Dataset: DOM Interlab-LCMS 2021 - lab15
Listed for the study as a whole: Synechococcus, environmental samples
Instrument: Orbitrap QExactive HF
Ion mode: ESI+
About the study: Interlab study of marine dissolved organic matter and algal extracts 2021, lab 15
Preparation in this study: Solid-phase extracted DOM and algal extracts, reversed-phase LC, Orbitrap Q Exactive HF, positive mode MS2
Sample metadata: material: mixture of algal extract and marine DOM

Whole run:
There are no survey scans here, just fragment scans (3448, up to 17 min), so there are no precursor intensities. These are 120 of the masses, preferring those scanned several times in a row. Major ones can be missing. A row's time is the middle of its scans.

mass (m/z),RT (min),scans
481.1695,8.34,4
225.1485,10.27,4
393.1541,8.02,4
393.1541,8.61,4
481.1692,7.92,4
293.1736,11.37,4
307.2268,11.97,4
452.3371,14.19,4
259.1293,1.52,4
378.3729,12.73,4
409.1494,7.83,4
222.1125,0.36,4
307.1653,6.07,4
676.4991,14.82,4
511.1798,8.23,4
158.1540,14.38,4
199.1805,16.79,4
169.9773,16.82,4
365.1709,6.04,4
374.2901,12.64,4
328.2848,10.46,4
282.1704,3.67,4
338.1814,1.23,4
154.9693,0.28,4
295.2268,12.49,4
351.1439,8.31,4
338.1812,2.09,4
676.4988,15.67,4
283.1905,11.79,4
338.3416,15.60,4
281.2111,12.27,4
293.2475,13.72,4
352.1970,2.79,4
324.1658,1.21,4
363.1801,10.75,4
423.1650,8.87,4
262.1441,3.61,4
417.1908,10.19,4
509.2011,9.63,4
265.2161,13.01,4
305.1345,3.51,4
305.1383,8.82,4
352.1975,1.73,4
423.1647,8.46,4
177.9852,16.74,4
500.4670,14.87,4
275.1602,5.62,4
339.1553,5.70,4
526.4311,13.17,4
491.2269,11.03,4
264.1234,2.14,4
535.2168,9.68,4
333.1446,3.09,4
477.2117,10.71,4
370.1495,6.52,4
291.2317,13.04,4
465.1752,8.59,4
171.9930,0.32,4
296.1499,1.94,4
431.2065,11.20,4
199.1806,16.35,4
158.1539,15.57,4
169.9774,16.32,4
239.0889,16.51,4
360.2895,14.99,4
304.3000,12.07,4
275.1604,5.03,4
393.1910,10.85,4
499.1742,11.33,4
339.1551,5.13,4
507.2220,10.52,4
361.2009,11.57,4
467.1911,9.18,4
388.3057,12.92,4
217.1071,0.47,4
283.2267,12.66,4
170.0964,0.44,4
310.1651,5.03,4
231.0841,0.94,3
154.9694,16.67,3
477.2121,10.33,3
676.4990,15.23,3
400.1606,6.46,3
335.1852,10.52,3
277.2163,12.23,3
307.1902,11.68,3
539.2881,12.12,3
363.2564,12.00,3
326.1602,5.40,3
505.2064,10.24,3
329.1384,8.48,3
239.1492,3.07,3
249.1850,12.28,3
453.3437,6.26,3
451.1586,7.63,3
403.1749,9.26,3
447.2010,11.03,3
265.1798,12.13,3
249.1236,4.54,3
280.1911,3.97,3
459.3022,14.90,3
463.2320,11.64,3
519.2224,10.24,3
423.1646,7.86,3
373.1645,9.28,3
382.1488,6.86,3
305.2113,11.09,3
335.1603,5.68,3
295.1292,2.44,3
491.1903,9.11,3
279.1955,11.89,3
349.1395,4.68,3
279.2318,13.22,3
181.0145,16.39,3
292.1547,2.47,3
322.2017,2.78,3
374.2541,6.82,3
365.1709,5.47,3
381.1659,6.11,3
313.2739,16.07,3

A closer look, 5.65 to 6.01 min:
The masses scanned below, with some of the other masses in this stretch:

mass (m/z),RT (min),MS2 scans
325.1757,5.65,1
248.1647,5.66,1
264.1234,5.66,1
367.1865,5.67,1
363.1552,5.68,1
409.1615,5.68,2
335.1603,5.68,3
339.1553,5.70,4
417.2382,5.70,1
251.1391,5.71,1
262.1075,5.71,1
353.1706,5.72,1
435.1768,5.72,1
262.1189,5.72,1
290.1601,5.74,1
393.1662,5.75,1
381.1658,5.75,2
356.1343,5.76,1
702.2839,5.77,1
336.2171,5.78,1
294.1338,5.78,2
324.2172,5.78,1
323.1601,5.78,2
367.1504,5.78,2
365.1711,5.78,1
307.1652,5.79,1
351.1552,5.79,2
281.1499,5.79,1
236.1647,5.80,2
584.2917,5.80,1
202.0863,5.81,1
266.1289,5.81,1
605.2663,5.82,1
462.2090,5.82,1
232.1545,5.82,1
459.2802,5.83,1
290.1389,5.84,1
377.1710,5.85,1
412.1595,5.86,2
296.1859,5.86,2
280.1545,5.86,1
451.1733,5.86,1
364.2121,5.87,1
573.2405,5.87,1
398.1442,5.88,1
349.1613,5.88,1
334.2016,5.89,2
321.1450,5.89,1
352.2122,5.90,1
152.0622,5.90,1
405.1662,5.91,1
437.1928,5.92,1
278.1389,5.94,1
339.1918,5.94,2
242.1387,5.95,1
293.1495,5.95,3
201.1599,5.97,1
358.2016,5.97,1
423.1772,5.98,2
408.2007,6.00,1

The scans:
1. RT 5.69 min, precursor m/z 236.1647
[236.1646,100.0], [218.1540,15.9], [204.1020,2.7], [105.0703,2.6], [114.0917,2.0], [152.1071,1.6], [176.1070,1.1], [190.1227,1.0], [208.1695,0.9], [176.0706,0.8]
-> Ion formula C14H22NO2+; adduct and structure open. (p = 1.00).
Peak formulas, by exact mass:
- 236.1646 precursor
- 218.1540 C14H20NO+
- 208.1695 C13H22NO+
- 190.1227 C12H16NO+
- 176.1070 C11H14NO+
- 152.1071 C9H14NO+
- 114.0917 C6H12NO+
- 105.0703 C8H9+

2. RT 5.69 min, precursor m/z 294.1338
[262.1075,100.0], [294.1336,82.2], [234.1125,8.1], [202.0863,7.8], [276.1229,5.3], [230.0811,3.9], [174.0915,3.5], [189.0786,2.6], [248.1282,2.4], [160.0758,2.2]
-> Likely formula C15H19NO5 ([M+H]+, ion C15H20NO5+). (p = 0.91).
Peak formulas, by exact mass:
- 294.1336 precursor
- 276.1229 C15H18NO4+
- 262.1075 C14H16NO4+
- 234.1125 C13H16NO3+
- 202.0863 C12H12NO2+

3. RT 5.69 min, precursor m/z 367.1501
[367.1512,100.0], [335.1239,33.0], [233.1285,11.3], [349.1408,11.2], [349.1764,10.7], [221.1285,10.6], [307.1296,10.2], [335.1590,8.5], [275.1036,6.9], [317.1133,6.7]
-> Likely formula C17H22N2O7 ([M+H]+, ion C17H23N2O7+). (p = 0.70).
Peak formulas, by exact mass:
- 367.1512 precursor
- 349.1408 C17H21N2O6+
- 335.1239 C16H19N2O6+
- 317.1133 C16H17N2O5+
- 307.1296 C15H19N2O5+
- 275.1036 C14H15N2O4+
- 233.1285 C13H17N2O2+
- 221.1285 C12H17N2O2+

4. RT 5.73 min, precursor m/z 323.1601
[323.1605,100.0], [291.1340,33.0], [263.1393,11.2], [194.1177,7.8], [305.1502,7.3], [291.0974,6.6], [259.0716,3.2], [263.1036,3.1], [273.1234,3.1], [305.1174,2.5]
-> Ion formula C16H23N2O5+; adduct and structure open. (p = 0.97).
Peak formulas, by exact mass:
- 323.1605 precursor
- 305.1502 C16H21N2O4+
- 291.1340 C15H19N2O4+
- 273.1234 C15H17N2O3+
- 263.1393 C14H19N2O3+
- 263.1036 C13H15N2O4+
- 194.1177 C11H16NO2+

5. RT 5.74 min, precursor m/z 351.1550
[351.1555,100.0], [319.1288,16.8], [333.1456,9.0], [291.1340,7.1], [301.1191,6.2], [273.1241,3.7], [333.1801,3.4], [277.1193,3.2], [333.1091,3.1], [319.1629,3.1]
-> Ion formula C17H23N2O6+; adduct and structure open. A better scan would help confirm this. (p = 0.96).
Peak formulas, by exact mass:
- 351.1555 precursor
- 333.1456 C17H21N2O5+
- 319.1288 C16H19N2O5+
- 301.1191 C16H17N2O4+
- 291.1340 C15H19N2O4+
- 277.1193 C14H17N2O4+
- 273.1241 C15H17N2O3+

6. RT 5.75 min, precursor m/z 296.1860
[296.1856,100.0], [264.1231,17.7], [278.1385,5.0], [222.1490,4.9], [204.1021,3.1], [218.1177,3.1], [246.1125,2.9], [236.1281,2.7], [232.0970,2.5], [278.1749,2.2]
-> Losses from the precursor: H2O to 278.1749.

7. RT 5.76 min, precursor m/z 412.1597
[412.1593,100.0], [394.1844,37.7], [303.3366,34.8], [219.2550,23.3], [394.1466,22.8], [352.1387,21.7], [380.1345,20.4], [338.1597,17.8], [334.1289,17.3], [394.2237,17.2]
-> Losses from the precursor: CH4O to 380.1345, C2H4O2 to 352.1387, C2H2O3 to 338.1597.

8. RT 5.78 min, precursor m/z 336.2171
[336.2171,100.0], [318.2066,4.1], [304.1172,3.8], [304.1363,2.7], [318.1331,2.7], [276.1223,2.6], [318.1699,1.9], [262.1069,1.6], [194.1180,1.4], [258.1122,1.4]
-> Best ion formula, uncertain: C19H30NO4+.

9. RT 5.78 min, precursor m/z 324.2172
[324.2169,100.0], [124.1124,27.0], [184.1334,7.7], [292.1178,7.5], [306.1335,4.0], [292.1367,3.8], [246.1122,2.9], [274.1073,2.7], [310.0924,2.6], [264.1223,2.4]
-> Likely formula C18H29NO4 ([M+H]+, ion C18H30NO4+). (p = 0.85).
Peak formulas, by exact mass:
- 324.2169 precursor
- 184.1334 C10H18NO2+
- 124.1124 C8H14N+

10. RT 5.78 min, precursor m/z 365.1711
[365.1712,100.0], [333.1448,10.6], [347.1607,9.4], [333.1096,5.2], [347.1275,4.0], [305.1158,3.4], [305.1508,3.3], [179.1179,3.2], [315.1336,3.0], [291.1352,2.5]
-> Ion formula C18H25N2O6+; adduct and structure open. A better scan would help confirm this. (p = 0.94).
Peak formulas, by exact mass:
- 365.1712 precursor
- 347.1607 C18H23N2O5+
- 333.1448 C17H21N2O5+
- 315.1336 C17H19N2O4+
- 305.1508 C16H21N2O4+
- 291.1352 C15H19N2O4+
- 179.1179 C10H15N2O+

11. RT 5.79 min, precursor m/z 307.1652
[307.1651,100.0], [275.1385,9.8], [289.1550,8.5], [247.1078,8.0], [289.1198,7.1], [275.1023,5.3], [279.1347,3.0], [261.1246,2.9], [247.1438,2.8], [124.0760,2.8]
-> Ion formula C16H23N2O4+; adduct and structure open. (p = 0.99).
Peak formulas, by exact mass:
- 307.1651 precursor
- 289.1550 C16H21N2O3+
- 279.1347 C14H19N2O4+
- 275.1385 C15H19N2O3+
- 261.1246 C14H17N2O3+
- 247.1438 C14H19N2O2+
- 247.1078 C13H15N2O3+
- 124.0760 C7H10NO+

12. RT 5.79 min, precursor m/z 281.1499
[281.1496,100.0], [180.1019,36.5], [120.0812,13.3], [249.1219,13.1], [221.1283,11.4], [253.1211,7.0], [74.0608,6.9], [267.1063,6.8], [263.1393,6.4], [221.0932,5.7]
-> Likely formula C14H20N2O4 ([M+H]+, ion C14H21N2O4+). (p = 0.91). Likely class: Carboxylic acids and derivatives.
Peak formulas, by exact mass:
- 281.1496 precursor
- 263.1393 C14H19N2O3+
- 221.1283 C12H17N2O2+
- 221.0932 C11H13N2O3+
- 180.1019 C10H14NO2+
- 120.0812 C8H10N+
- 74.0608 C3H8NO+

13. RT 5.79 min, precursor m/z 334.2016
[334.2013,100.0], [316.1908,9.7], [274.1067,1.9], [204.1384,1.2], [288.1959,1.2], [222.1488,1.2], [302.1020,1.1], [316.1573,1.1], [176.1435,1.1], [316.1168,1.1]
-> Likely formula C19H27NO4 ([M+H]+, ion C19H28NO4+). (p = 0.83).
Peak formulas, by exact mass:
- 334.2013 precursor
- 316.1908 C19H26NO3+
- 288.1959 C18H26NO2+
- 222.1488 C13H20NO2+
- 204.1384 C13H18NO+
- 176.1435 C12H18N+

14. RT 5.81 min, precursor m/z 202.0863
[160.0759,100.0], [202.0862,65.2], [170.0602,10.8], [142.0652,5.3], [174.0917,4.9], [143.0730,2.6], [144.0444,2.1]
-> Ion formula C12H12NO2+; adduct and structure open. (p = 1.00). Likely class: Indoles and derivatives.
Peak formulas, by exact mass:
- 202.0862 precursor
- 174.0917 C11H12NO+
- 170.0602 C11H8NO+
- 160.0759 C10H10NO+
- 142.0652 C10H8N+

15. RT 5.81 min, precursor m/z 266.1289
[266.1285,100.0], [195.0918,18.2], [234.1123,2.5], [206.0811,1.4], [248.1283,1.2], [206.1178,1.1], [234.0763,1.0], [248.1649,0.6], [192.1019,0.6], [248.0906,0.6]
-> Ranked ion formulas (unconfirmed): C16H16N3O+ 0.15.

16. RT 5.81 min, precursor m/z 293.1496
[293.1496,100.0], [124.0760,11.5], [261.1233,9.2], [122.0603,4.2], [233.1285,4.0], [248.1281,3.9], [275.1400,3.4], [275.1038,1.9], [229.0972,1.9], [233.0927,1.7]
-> Ion formula C15H21N2O4+; adduct and structure open. (p = 0.95).
Peak formulas, by exact mass:
- 293.1496 precursor
- 275.1400 C15H19N2O3+
- 261.1233 C14H17N2O3+
- 248.1281 C14H18NO3+
- 233.1285 C13H17N2O2+
- 233.0927 C12H13N2O3+
- 229.0972 C13H13N2O2+
- 124.0760 C7H10NO+
- 122.0603 C7H8NO+

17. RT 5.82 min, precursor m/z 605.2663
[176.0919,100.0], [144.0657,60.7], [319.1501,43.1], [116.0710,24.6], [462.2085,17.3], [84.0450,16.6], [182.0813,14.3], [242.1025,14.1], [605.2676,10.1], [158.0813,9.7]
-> Likely formula C25H40N4O13 ([M+H]+, ion C25H41N4O13+). (p = 0.98). Likely class: Carboxylic acids and derivatives.
Ranked candidates for C25H40N4O13 [M+H]+:
- COC(=O)CCC(NC(=O)CCC(NC(=O)CCC(NC(=O)CCC(N)C(=O)OC)C(=O)OC)C(=O)OC)C(=O)OC (in silico): 0.15
- something else: 0.85
Peak formulas, by exact mass:
- 605.2676 precursor
- 462.2085 C19H32N3O10+
- 319.1501 C13H23N2O7+
- 242.1025 C11H16NO5+
- 182.0813 C9H12NO3+
- 176.0919 C7H14NO4+
- 158.0813 C7H12NO3+
- 144.0657 C6H10NO3+
- 116.0710 C5H10NO2+
- 84.0450 C4H6NO+

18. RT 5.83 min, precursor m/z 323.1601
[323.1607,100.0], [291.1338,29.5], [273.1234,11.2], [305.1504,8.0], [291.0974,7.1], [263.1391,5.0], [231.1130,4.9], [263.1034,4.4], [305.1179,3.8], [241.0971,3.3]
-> Best ion formula, uncertain: C16H23N2O5+. (p = 0.81).
Peak formulas, by exact mass:
- 323.1607 precursor
- 305.1504 C16H21N2O4+
- 291.1338 C15H19N2O4+
- 273.1234 C15H17N2O3+
- 263.1391 C14H19N2O3+
- 263.1034 C13H15N2O4+
- 241.0971 C14H13N2O2+
- 231.1130 C13H15N2O2+

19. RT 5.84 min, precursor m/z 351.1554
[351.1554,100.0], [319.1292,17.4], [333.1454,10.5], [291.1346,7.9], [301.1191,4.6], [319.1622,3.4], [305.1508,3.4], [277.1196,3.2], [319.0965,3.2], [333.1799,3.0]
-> Reads as metal adduct ion. (p = 0.54)

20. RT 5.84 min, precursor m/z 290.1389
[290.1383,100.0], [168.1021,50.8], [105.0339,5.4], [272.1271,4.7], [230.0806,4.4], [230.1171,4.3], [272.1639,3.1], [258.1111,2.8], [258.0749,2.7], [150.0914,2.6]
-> Tentative: Benzoylecgonine (C16H19NO4, [M+H]+), C(=O)(O)C1C(OC(=O)c2ccccc2)CC2CCC1N2C, or a close isomer.
Peak formulas, by exact mass:
- 290.1383 precursor
- 168.1021 C9H14NO2+
- 150.0914 C9H12NO+
- 105.0339 C7H5O+

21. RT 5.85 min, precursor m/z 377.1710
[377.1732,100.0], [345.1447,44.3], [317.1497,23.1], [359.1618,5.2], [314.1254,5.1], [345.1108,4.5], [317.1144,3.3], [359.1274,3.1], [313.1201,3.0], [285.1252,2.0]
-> Ion formula C19H25N2O6+; adduct and structure open. (p = 0.99).
Peak formulas, by exact mass:
- 377.1732 precursor
- 359.1618 C19H23N2O5+
- 345.1447 C18H21N2O5+
- 317.1497 C17H21N2O4+
- 317.1144 C16H17N2O5+
- 313.1201 C17H17N2O4+

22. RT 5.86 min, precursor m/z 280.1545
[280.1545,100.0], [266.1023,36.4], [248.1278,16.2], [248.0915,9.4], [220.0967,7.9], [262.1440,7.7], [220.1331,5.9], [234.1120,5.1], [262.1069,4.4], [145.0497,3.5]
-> Ion formula C15H22NO4+; adduct and structure open.

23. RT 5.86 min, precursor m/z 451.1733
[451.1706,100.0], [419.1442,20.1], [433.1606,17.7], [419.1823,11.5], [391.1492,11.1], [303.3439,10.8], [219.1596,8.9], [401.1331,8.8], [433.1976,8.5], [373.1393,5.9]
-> No annotation.

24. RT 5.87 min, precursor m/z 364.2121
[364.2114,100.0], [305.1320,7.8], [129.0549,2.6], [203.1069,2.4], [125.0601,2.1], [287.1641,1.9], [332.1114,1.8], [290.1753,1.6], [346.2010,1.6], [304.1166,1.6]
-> Best ion formula, uncertain: C20H30NO5+.

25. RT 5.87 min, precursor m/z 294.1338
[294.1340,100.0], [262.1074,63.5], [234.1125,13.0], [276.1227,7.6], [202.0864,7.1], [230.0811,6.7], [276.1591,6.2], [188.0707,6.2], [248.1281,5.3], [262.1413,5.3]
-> Likely formula C15H19NO5 ([M+H]+, ion C15H20NO5+). (p = 0.87).
Peak formulas, by exact mass:
- 294.1340 precursor
- 276.1227 C15H18NO4+
- 262.1074 C14H16NO4+
- 248.1281 C14H18NO3+
- 234.1125 C13H16NO3+
- 230.0811 C13H12NO3+
- 202.0864 C12H12NO2+
- 188.0707 C11H10NO2+

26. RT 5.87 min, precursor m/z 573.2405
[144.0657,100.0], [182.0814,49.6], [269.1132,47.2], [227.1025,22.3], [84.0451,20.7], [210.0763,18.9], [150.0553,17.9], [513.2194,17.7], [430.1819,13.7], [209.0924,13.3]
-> Ion formula C24H37N4O12+; adduct and structure open. (p = 0.91). Likely class: Carboxylic acids and derivatives.
Peak formulas, by exact mass:
- 513.2194 C22H33N4O10+
- 430.1819 C18H28N3O9+
- 269.1132 C12H17N2O5+
- 227.1025 C10H15N2O4+
- 210.0763 C10H12NO4+
- 209.0924 C10H13N2O3+
- 182.0814 C9H12NO3+
- 150.0553 C8H8NO2+
- 144.0657 C6H10NO3+
- 84.0451 C4H6NO+

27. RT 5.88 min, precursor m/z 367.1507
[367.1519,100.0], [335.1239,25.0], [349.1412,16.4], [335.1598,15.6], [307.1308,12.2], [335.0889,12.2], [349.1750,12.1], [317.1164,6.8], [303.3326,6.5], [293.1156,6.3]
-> Best ion formula, uncertain: C17H23N2O7+. A better scan would help confirm this.

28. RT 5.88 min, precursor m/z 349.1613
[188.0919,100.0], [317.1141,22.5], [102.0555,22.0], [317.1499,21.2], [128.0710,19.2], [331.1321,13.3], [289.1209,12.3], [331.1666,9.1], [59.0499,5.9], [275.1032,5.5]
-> Low-mass fragments fit 128.0710 C6H10NO2+, 102.0555 C4H8NO2+, 59.0499 C3H7O+. Ranked ion formulas (unconfirmed): C14H25N2O8+ 0.08.

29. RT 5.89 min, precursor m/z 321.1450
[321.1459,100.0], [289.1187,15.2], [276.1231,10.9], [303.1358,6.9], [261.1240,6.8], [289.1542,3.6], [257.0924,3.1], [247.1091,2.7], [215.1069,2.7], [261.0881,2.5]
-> Best ion formula, uncertain: C16H21N2O5+. A better scan would help confirm this. (p = 0.87).
Peak formulas, by exact mass:
- 321.1459 precursor
- 303.1358 C16H19N2O4+
- 289.1187 C15H17N2O4+
- 276.1231 C15H18NO4+
- 261.1240 C14H17N2O3+
- 261.0881 C13H13N2O4+
- 257.0924 C14H13N2O3+
- 247.1091 C13H15N2O3+
- 215.1069 C14H15O2+

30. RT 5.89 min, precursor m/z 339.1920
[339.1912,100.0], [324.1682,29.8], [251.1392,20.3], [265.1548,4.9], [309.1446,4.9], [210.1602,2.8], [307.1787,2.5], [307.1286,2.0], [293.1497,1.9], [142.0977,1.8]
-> Best ion formula, uncertain: C17H27N2O5+. (p = 0.79).
Peak formulas, by exact mass:
- 339.1912 precursor
- 324.1682 C16H24N2O5+•
- 309.1446 C15H21N2O5+
- 293.1497 C15H21N2O4+
- 265.1548 C14H21N2O3+
- 251.1392 C13H19N2O3+

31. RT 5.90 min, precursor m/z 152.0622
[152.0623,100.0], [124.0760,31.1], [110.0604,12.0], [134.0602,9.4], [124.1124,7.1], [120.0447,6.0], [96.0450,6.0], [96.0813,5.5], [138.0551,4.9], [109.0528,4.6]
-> No annotation.

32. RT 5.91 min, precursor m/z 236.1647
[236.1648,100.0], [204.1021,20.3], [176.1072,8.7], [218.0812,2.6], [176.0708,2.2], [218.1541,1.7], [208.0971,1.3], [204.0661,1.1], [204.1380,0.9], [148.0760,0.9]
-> Best ion formula, uncertain: C14H22NO2+.

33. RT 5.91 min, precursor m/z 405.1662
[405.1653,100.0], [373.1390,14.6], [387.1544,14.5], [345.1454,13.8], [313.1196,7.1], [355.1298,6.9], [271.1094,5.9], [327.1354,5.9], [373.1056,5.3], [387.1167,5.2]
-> Best ion formula, uncertain: C20H25N2O7+. (p = 0.81).
Peak formulas, by exact mass:
- 405.1653 precursor
- 387.1544 C20H23N2O6+
- 373.1390 C19H21N2O6+
- 355.1298 C19H19N2O5+
- 345.1454 C18H21N2O5+
- 327.1354 C18H19N2O4+
- 313.1196 C17H17N2O4+
- 271.1094 C15H15N2O3+

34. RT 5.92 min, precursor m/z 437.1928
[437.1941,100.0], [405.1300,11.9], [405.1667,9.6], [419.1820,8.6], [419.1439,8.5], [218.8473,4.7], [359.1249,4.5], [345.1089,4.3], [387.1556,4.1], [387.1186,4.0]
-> Losses from the precursor: H2O to 419.1820, CH4O to 405.1667.

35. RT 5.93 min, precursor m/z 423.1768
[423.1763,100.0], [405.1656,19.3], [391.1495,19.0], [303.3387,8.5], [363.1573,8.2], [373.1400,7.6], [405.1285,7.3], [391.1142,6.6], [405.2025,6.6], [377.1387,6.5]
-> Best ion formula, uncertain: C20H27N2O8+. This ion alone may not settle the call. (p = 0.69).
Peak formulas, by exact mass:
- 423.1763 precursor
- 405.1656 C20H25N2O7+
- 391.1495 C19H23N2O7+
- 373.1400 C19H21N2O6+

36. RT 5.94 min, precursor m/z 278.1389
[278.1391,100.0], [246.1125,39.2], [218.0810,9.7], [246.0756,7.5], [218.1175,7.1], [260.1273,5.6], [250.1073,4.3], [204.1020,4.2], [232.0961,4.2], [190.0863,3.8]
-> Ion formula C15H20NO4+; adduct and structure open. (p = 0.99).
Peak formulas, by exact mass:
- 278.1391 precursor
- 250.1073 C13H16NO4+
- 246.1125 C14H16NO3+
- 218.1175 C13H16NO2+
- 218.0810 C12H12NO3+
- 204.1020 C12H14NO2+
- 190.0863 C11H12NO2+

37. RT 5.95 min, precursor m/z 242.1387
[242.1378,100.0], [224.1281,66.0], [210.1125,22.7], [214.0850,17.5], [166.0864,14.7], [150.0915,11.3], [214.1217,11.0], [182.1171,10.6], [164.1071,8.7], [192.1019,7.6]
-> Likely formula C12H19NO4 ([M+H]+, ion C12H20NO4+). (p = 0.85).
Peak formulas, by exact mass:
- 242.1378 precursor
- 224.1281 C12H18NO3+
- 210.1125 C11H16NO3+
- 192.1019 C11H14NO2+
- 182.1171 C10H16NO2+
- 166.0864 C9H12NO2+
- 164.1071 C10H14NO+
- 150.0915 C9H12NO+

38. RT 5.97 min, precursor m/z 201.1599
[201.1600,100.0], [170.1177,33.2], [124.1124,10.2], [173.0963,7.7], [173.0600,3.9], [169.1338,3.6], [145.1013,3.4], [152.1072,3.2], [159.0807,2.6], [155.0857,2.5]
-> Best ion formula, uncertain: C10H21N2O2+. (p = 0.52).
Peak formulas, by exact mass:
- 201.1600 precursor
- 170.1177 C9H16NO2+
- 169.1338 C9H17N2O+
- 152.1072 C9H14NO+
- 124.1124 C8H14N+

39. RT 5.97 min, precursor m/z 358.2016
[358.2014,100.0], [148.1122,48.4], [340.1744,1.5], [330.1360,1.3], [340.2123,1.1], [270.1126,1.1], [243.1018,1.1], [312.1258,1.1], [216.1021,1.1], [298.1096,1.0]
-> Ion formula C21H28NO4+; adduct and structure open. (p = 0.99).
Peak formulas, by exact mass:
- 358.2014 precursor
- 148.1122 C10H14N+

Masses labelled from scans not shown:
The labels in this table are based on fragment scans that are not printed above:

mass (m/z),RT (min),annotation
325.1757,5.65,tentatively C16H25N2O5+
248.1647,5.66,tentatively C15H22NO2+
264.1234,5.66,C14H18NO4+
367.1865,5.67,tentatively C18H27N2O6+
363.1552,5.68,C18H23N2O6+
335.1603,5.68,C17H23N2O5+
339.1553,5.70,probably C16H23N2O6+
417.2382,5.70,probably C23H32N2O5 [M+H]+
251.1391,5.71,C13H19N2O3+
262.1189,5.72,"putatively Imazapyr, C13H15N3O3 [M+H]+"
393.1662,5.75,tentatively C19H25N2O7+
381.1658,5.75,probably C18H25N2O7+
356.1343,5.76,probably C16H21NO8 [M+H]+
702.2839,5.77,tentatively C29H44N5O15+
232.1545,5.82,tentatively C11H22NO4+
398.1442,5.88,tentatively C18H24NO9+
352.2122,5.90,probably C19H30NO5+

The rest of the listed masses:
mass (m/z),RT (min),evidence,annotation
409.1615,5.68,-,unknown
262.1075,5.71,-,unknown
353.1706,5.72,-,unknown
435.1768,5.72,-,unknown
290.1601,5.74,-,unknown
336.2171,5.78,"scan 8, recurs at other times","tentatively C19H30NO4+ (perhaps background, or a peak's tail)"
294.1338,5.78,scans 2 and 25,probably C15H19NO5 [M+H]+
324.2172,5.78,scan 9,probably C18H29NO4 [M+H]+
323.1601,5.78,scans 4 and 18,C16H23N2O5+
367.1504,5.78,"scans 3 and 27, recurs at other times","probably C17H22N2O7 [M+H]+ (perhaps background, or a peak's tail)"
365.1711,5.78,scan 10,probably C18H25N2O6+
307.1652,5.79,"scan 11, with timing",probably [M+NH4]+ of the molecule that gives 290.1389 (tentatively Benzoylecgonine or an isomer)
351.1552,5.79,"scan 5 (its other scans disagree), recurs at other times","probably C17H23N2O6+ (perhaps background, or a peak's tail)"
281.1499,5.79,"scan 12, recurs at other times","probably C14H20N2O4 [M+H]+ (perhaps background, or a peak's tail)"
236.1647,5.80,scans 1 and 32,C14H22NO2+
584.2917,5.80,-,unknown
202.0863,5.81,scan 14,C12H12NO2+
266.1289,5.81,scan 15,unknown
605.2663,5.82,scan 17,probably C25H40N4O13 [M+H]+
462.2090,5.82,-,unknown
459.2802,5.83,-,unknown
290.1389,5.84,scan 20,"tentatively Benzoylecgonine or an isomer, C16H19NO4 [M+H]+"
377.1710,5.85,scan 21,C19H25N2O6+
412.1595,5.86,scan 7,unknown
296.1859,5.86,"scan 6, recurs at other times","unknown (perhaps background, or a peak's tail)"
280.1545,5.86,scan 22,probably C15H22NO4+
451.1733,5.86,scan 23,unknown
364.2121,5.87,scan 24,tentatively C20H30NO5+
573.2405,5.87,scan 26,C24H37N4O12+
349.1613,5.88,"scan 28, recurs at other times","unknown (perhaps background, or a peak's tail)"
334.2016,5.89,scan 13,probably C19H27NO4 [M+H]+
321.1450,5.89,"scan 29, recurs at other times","tentatively C16H21N2O5+ (perhaps background, or a peak's tail)"
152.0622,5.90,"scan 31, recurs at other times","unknown (perhaps background, or a peak's tail)"
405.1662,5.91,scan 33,tentatively C20H25N2O7+
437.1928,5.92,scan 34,unknown
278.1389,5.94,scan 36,C15H20NO4+
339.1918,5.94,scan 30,tentatively C17H27N2O5+
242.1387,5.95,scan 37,probably C12H19NO4 [M+H]+
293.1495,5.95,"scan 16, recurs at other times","C15H21N2O4+ (perhaps background, or a peak's tail)"
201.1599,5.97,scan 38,tentatively C10H21N2O2+
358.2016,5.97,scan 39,C21H28NO4+
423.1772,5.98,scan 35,tentatively C20H27N2O8+
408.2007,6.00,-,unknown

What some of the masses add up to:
- At 5.84 min, 2 masses probably come from one molecule, tentatively Benzoylecgonine or an isomer (C16H19NO4): 290.1389 [M+H]+ and 307.1652 [M+NH4]+.